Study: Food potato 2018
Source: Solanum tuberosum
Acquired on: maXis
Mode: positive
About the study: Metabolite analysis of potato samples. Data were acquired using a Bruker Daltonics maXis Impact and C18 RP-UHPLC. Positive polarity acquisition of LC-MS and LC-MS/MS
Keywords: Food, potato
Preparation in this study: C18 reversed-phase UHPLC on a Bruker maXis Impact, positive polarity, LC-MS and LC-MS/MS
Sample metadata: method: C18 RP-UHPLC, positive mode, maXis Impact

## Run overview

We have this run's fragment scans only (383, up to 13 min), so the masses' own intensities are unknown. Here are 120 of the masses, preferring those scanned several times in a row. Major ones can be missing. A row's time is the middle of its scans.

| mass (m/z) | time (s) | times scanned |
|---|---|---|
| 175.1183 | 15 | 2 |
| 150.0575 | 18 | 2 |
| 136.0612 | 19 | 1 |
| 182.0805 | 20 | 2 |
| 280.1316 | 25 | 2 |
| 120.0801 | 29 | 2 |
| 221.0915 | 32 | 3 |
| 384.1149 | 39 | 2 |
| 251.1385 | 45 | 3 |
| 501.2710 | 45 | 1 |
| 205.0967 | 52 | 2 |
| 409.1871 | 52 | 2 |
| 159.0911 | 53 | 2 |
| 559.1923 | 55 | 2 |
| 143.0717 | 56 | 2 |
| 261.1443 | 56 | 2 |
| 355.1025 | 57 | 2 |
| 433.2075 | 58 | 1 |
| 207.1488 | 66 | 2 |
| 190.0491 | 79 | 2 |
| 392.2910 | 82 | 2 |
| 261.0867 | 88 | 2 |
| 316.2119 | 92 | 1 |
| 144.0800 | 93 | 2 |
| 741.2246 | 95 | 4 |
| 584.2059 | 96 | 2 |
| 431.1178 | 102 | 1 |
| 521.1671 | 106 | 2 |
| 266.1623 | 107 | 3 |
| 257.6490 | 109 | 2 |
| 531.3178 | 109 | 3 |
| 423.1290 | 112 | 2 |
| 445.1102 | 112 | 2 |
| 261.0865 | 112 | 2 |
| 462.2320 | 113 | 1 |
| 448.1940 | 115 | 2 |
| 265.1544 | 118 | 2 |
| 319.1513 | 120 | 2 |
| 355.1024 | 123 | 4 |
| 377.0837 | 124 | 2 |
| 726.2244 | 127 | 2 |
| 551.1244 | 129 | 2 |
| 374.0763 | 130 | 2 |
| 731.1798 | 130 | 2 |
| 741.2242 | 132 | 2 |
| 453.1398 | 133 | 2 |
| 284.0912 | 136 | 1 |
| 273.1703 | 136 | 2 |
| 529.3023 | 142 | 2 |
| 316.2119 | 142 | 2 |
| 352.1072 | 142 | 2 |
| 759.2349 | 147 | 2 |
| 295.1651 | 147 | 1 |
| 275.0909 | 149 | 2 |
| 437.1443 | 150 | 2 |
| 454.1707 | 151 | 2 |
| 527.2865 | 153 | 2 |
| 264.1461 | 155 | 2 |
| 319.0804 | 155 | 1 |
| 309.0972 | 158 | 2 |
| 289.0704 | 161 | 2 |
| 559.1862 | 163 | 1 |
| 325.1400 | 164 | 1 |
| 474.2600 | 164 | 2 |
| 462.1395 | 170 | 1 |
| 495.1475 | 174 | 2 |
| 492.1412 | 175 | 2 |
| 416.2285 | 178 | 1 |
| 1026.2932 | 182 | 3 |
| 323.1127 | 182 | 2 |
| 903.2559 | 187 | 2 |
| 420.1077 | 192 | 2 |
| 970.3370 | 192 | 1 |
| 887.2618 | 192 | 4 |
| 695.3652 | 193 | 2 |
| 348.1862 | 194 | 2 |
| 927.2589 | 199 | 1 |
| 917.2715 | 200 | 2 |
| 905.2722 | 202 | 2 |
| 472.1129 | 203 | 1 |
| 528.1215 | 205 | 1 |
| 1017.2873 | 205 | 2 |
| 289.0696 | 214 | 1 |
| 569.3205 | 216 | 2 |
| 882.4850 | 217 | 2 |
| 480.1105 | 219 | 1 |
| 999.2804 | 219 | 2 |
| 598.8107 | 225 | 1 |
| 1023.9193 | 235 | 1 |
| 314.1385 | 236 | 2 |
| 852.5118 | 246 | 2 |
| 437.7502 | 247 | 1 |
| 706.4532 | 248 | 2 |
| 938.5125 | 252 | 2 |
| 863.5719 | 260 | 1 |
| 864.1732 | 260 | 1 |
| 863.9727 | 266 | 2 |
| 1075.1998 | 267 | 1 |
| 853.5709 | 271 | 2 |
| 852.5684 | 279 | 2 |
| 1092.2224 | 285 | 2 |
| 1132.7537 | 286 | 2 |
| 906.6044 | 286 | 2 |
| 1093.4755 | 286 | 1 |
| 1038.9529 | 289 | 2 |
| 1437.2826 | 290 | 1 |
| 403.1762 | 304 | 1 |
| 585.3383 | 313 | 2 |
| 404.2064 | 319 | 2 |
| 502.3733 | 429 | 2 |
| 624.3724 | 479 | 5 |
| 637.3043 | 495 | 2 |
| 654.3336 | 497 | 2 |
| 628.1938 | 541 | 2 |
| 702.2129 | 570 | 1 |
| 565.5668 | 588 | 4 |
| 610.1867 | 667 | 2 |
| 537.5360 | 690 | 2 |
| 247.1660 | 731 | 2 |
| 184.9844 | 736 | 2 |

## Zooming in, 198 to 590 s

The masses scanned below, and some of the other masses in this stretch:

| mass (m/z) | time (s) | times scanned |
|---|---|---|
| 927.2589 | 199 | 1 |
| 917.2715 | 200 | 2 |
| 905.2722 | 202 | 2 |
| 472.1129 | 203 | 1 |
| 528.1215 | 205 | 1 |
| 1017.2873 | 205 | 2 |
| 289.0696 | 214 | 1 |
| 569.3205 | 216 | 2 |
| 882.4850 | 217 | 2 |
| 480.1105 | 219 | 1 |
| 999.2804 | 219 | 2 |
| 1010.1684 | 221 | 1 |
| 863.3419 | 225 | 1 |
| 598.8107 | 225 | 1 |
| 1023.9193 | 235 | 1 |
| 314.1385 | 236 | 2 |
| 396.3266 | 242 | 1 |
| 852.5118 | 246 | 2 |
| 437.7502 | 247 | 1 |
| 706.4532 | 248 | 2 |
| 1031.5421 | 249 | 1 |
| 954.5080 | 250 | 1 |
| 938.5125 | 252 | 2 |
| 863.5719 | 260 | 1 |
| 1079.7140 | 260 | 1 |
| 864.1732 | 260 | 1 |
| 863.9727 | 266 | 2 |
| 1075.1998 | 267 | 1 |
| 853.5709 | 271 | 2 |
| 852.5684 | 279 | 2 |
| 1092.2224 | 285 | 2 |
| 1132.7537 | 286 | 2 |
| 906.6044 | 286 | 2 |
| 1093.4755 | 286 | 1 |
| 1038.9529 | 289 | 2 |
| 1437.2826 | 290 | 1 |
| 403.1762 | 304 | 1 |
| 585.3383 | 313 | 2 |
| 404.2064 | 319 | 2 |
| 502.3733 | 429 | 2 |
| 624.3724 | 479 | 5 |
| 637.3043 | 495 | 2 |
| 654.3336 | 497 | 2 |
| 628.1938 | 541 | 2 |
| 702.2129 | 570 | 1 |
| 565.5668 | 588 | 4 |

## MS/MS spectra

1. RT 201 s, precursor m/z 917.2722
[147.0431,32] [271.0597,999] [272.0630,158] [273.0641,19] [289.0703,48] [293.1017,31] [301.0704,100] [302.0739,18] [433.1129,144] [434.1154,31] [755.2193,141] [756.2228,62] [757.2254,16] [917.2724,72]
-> C43H49O22+; most likely C43H49O22 as [M]+. No structure assigned. Confidence 0.86.
Candidates for C43H49O22 [M]+, with the chance of each:
  Pelargonidin 3-(4'''-feruloylrutinoside)-5-glucoside, COc1cc(C=CC(=O)OC2C(C)OC(OCC3OC(Oc4cc5c(OC6OC(CO)C(O)C(O)C6O)cc(O)cc5[o+]c4-c4ccc(O)cc4)C(O)C(O)C3O)C(O)C2O)ccc1O: 0.27
  something else: 0.73
Annotated peaks:
  m/z 917.2724 C43H49O22+ precursor
  m/z 433.1129 C21H21O10+
  m/z 301.0704 C16H13O6+
  m/z 289.0703 C15H13O6+
  m/z 271.0597 C15H11O5+

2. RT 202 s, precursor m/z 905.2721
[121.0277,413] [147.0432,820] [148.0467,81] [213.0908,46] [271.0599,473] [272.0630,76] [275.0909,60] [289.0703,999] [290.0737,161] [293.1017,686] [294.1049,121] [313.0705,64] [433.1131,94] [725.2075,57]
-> C42H49O22+; most likely C42H48O22 as [M+H]+. No structure assigned. This scan alone may not settle the call. Confidence 0.86.
Candidates for C42H48O22 [M+H]+, with the chance of each:
  CC1OC(OCC2OC(OC3=C(c4ccc(O)c(O)c4)OC4=CC(O)C=C(OC5OC(CO)C(O)C(O)C5O)C4=C3)C(O)C(O)C2O)C(O)C(O)C1OC(=O)C=Cc1ccc(O)cc1 (in silico): 0.10
  something else: 0.90
Annotated peaks:
  m/z 313.0705 C17H13O6+
  m/z 293.1017 C15H17O6+
  m/z 289.0703 C15H13O6+
  m/z 275.0909 C15H15O5+
  m/z 271.0599 C15H11O5+
  m/z 213.0908 C14H13O2+
  m/z 147.0432 C9H7O2+
  m/z 121.0277 C7H5O2+

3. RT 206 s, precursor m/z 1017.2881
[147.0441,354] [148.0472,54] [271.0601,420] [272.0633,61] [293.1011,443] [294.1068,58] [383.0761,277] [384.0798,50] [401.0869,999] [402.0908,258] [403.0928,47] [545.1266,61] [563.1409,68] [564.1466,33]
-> Best ion formula, uncertain: C47H53O25+. Confidence 0.66.
Annotated peaks:
  m/z 401.0869 C20H17O9+
  m/z 383.0761 C20H15O8+
  m/z 293.1011 C15H17O6+
  m/z 271.0601 C15H11O5+
  m/z 147.0441 C9H7O2+

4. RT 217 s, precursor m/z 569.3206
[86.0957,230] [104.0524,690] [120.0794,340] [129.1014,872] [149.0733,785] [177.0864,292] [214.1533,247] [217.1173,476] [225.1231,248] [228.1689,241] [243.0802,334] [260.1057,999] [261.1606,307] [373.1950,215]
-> Small ions: 86.0957 C5H12N+. Often a marker: 86.0957 (leucine or isoleucine immonium); isomers are possible.

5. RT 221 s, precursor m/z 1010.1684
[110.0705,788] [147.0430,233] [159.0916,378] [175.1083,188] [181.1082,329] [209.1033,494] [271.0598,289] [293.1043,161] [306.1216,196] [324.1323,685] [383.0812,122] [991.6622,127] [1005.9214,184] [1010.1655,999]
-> Not annotated.

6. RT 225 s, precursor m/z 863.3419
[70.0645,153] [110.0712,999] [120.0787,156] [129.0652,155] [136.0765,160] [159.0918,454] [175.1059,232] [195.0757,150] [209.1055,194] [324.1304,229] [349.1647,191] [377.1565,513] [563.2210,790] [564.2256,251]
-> Small ions: 70.0645 C4H8N+. Often a marker: 70.0645 (proline immonium); isomers are possible.

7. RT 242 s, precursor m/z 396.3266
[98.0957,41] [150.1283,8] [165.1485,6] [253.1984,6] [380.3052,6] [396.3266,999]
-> The ion is C27H42NO+. This scan alone may not settle the call. Confidence 0.94.
Annotated peaks:
  m/z 396.3266 C27H42NO+ precursor
  m/z 150.1283 C10H16N+
  m/z 98.0957 C6H12N+

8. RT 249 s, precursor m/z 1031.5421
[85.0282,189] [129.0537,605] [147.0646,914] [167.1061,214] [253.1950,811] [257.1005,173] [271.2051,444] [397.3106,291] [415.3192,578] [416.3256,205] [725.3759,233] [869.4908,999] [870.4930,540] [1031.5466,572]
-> The ion is C51H83O21+. Confidence 1.00. Likely class: Steroids and steroid derivatives.
Annotated peaks:
  m/z 1031.5466 C51H83O21+ precursor
  m/z 415.3192 C27H43O3+
  m/z 397.3106 C27H41O2+
  m/z 271.2051 C19H27O+
  m/z 257.1005 C12H17O6+
  m/z 253.1950 C19H25+
  m/z 167.1061 C10H15O2+
  m/z 147.0646 C6H11O4+
  m/z 129.0537 C6H9O3+
  m/z 85.0282 C4H5O2+

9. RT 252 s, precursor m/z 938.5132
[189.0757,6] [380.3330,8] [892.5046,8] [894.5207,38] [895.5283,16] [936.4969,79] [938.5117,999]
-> Mass differences fit CO2 to 894.5207, CH2O2 to 892.5046.

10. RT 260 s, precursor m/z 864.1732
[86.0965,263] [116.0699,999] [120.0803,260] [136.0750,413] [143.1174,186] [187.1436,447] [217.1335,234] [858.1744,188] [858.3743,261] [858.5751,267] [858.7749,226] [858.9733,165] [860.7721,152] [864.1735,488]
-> Small ions: 120.0803 C8H10N+, 116.0699 C5H10NO2+, 86.0965 C5H12N+. Often a marker: 120.0803 (phenylalanine immonium), 86.0965 (leucine or isoleucine immonium); isomers are possible.

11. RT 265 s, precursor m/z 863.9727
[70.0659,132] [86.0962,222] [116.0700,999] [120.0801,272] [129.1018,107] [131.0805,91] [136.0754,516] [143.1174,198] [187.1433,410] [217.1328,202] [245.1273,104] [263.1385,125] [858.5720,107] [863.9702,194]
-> Small ions: 131.0805 C5H11N2O2+, 120.0801 C8H10N+, 116.0700 C5H10NO2+, 86.0962 C5H12N+, 70.0659 C4H8N+. Often a marker: 120.0801 (phenylalanine immonium), 86.0962 (leucine or isoleucine immonium); isomers are possible.

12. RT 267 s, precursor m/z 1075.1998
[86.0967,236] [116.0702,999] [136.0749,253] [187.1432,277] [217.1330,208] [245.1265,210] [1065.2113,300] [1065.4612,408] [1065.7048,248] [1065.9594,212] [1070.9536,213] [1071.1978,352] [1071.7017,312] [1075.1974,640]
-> Small ions: 116.0702 C5H10NO2+, 86.0967 C5H12N+. Often a marker: 86.0967 (leucine or isoleucine immonium); isomers are possible.

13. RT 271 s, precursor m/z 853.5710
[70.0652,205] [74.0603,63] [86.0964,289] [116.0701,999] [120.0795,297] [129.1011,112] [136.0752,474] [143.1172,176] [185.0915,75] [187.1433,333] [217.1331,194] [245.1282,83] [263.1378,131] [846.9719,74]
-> Small ions: 116.0701 C5H10NO2+, 86.0964 C5H12N+, 74.0603 C3H8NO+, 70.0652 C4H8N+. Often a marker: 86.0964 (leucine or isoleucine immonium), 70.0652 (proline immonium); isomers are possible.

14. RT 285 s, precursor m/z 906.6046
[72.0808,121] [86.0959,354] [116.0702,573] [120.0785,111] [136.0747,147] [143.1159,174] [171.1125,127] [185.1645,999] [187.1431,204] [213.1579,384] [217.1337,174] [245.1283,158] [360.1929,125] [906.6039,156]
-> Small ions: 116.0702 C5H10NO2+, 86.0959 C5H12N+, 72.0808 C4H10N+. Often a marker: 86.0959 (leucine or isoleucine immonium); isomers are possible.

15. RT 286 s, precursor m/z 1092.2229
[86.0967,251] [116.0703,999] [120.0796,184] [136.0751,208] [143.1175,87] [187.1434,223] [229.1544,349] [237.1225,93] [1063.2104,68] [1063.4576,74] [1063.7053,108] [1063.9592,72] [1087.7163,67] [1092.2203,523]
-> Small ions: 116.0703 C5H10NO2+, 86.0967 C5H12N+. Often a marker: 86.0967 (leucine or isoleucine immonium); isomers are possible.

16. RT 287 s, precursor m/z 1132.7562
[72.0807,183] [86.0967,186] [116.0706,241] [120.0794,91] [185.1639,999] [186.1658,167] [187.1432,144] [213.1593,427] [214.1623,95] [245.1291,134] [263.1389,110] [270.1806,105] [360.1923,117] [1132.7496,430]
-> Small ions: 116.0706 C5H10NO2+, 86.0967 C5H12N+, 72.0807 C4H10N+. Often a marker: 86.0967 (leucine or isoleucine immonium); isomers are possible.

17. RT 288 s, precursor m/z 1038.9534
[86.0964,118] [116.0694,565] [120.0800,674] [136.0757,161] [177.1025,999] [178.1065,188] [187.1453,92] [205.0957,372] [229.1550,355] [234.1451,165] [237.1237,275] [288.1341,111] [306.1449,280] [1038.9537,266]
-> Small ions: 136.0757 C8H10NO+, 120.0800 C8H10N+, 116.0694 C5H10NO2+, 86.0964 C5H12N+. Often a marker: 136.0757 (tyrosine immonium), 120.0800 (phenylalanine immonium); isomers are possible.

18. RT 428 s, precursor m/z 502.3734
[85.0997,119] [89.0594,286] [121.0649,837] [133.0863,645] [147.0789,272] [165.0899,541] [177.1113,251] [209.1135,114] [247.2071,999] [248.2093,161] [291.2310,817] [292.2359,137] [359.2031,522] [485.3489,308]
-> The ion is C27H52NO7+. Confidence 1.00.
Annotated peaks:
  m/z 359.2031 C18H31O7+ (loss of C9H21N)
  m/z 165.0899 C10H13O2+
  m/z 147.0789 C10H11O+
  m/z 121.0649 C8H9O+
  m/z 85.0997 C6H13+

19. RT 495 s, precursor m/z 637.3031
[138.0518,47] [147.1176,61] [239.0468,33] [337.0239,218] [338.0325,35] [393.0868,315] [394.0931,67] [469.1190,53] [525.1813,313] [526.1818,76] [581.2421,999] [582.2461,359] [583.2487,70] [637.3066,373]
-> Best ion formula, uncertain: C33H51O8P2+. Confidence 0.58.
Candidates for C33H50O8P2 [M+H]+, with the chance of each:
  CC(C)(C)c1ccc(OP2(=O)OCC3(CO2)COP(=O)(Oc2ccc(C(C)(C)C)cc2C(C)(C)C)OC3)c(C(C)(C)C)c1: 0.47
  something else: 0.53
Annotated peaks:
  m/z 637.3066 C33H51O8P2+ precursor
  m/z 581.2421 C29H43O8P2+ (loss of C4H8)
  m/z 525.1813 C25H35O8P2+ (loss of C8H16)
  m/z 469.1190 C21H27O8P2+ (loss of C12H24)
  m/z 393.0868 C15H23O8P2+

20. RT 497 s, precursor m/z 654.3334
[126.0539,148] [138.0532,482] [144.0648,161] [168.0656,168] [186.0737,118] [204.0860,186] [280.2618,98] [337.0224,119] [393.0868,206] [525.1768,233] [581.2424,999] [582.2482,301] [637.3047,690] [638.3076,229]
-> Ranked ion formulas (unconfirmed): C30H56NO10S2+, score 0.11. Mass differences fit NH3 to 637.3047. Small ions: 144.0648 C6H10NO3+.

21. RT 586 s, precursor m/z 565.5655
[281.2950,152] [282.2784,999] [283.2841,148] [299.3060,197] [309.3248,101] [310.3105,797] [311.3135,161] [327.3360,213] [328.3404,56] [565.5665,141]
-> Likely N-[2-(hexadecanoylamino)ethyl]octadecanamide, CCCCCCCCCCCCCCCCCC(=O)NCCNC(=O)CCCCCCCCCCCCCCC or a close isomer (C36H72N2O2, [M+H]+). Confidence 0.73. Likely class: Fatty Acyls.
Annotated peaks:
  m/z 565.5665 C36H73N2O2+ precursor
  m/z 327.3360 C20H43N2O+
  m/z 310.3105 C20H40NO+
  m/z 309.3248 C20H41N2+
  m/z 299.3060 C18H39N2O+
  m/z 282.2784 C18H36NO+
  m/z 281.2950 C18H37N2+

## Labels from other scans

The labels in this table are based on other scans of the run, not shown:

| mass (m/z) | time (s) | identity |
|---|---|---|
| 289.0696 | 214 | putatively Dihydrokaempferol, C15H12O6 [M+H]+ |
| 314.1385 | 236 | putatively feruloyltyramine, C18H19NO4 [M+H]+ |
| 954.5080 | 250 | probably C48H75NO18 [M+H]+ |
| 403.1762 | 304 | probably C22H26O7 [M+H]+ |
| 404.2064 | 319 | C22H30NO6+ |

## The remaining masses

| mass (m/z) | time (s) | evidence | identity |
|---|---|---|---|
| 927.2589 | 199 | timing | probably [M+Na]+ of the molecule that gives 905.2722 (C42H48O22) |
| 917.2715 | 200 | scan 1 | probably C43H49O22 [M]+ |
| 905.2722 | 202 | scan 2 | probably C42H48O22 [M+H]+ |
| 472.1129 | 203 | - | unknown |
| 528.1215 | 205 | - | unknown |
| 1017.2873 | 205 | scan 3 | tentatively C47H53O25+ |
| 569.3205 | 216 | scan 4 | unknown |
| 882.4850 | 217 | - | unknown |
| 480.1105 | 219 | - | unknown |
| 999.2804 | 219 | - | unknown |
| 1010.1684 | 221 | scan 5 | unknown |
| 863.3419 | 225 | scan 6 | unknown |
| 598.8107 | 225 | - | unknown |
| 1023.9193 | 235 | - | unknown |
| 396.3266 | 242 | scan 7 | probably C27H42NO+ |
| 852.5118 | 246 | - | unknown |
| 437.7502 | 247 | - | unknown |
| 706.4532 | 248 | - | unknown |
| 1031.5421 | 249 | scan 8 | C51H83O21+ |
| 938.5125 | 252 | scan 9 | unknown |
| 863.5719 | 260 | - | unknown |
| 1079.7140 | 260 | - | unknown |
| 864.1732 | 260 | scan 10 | unknown |
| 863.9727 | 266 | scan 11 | unknown |
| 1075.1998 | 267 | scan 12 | unknown |
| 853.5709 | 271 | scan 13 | unknown |
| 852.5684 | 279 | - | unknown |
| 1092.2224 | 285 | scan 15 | unknown |
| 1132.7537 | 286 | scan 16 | unknown |
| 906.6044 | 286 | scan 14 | unknown |
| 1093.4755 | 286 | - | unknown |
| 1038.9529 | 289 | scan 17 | unknown |
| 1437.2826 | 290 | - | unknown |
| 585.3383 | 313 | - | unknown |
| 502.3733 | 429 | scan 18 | C27H52NO7+ |
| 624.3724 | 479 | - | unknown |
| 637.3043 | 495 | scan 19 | tentatively C33H51O8P2+ |
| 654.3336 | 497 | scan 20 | unknown |
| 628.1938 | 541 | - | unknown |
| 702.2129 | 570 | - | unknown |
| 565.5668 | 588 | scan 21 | likely N-[2-(hexadecanoylamino)ethyl]octadecanamide or an isomer, C36H72N2O2 [M+H]+, usually a lab contaminant |

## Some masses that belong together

- At 202 s, 2 masses probably come from one molecule, C42H48O22: 905.2722 [M+H]+ and 927.2589 [M+Na]+.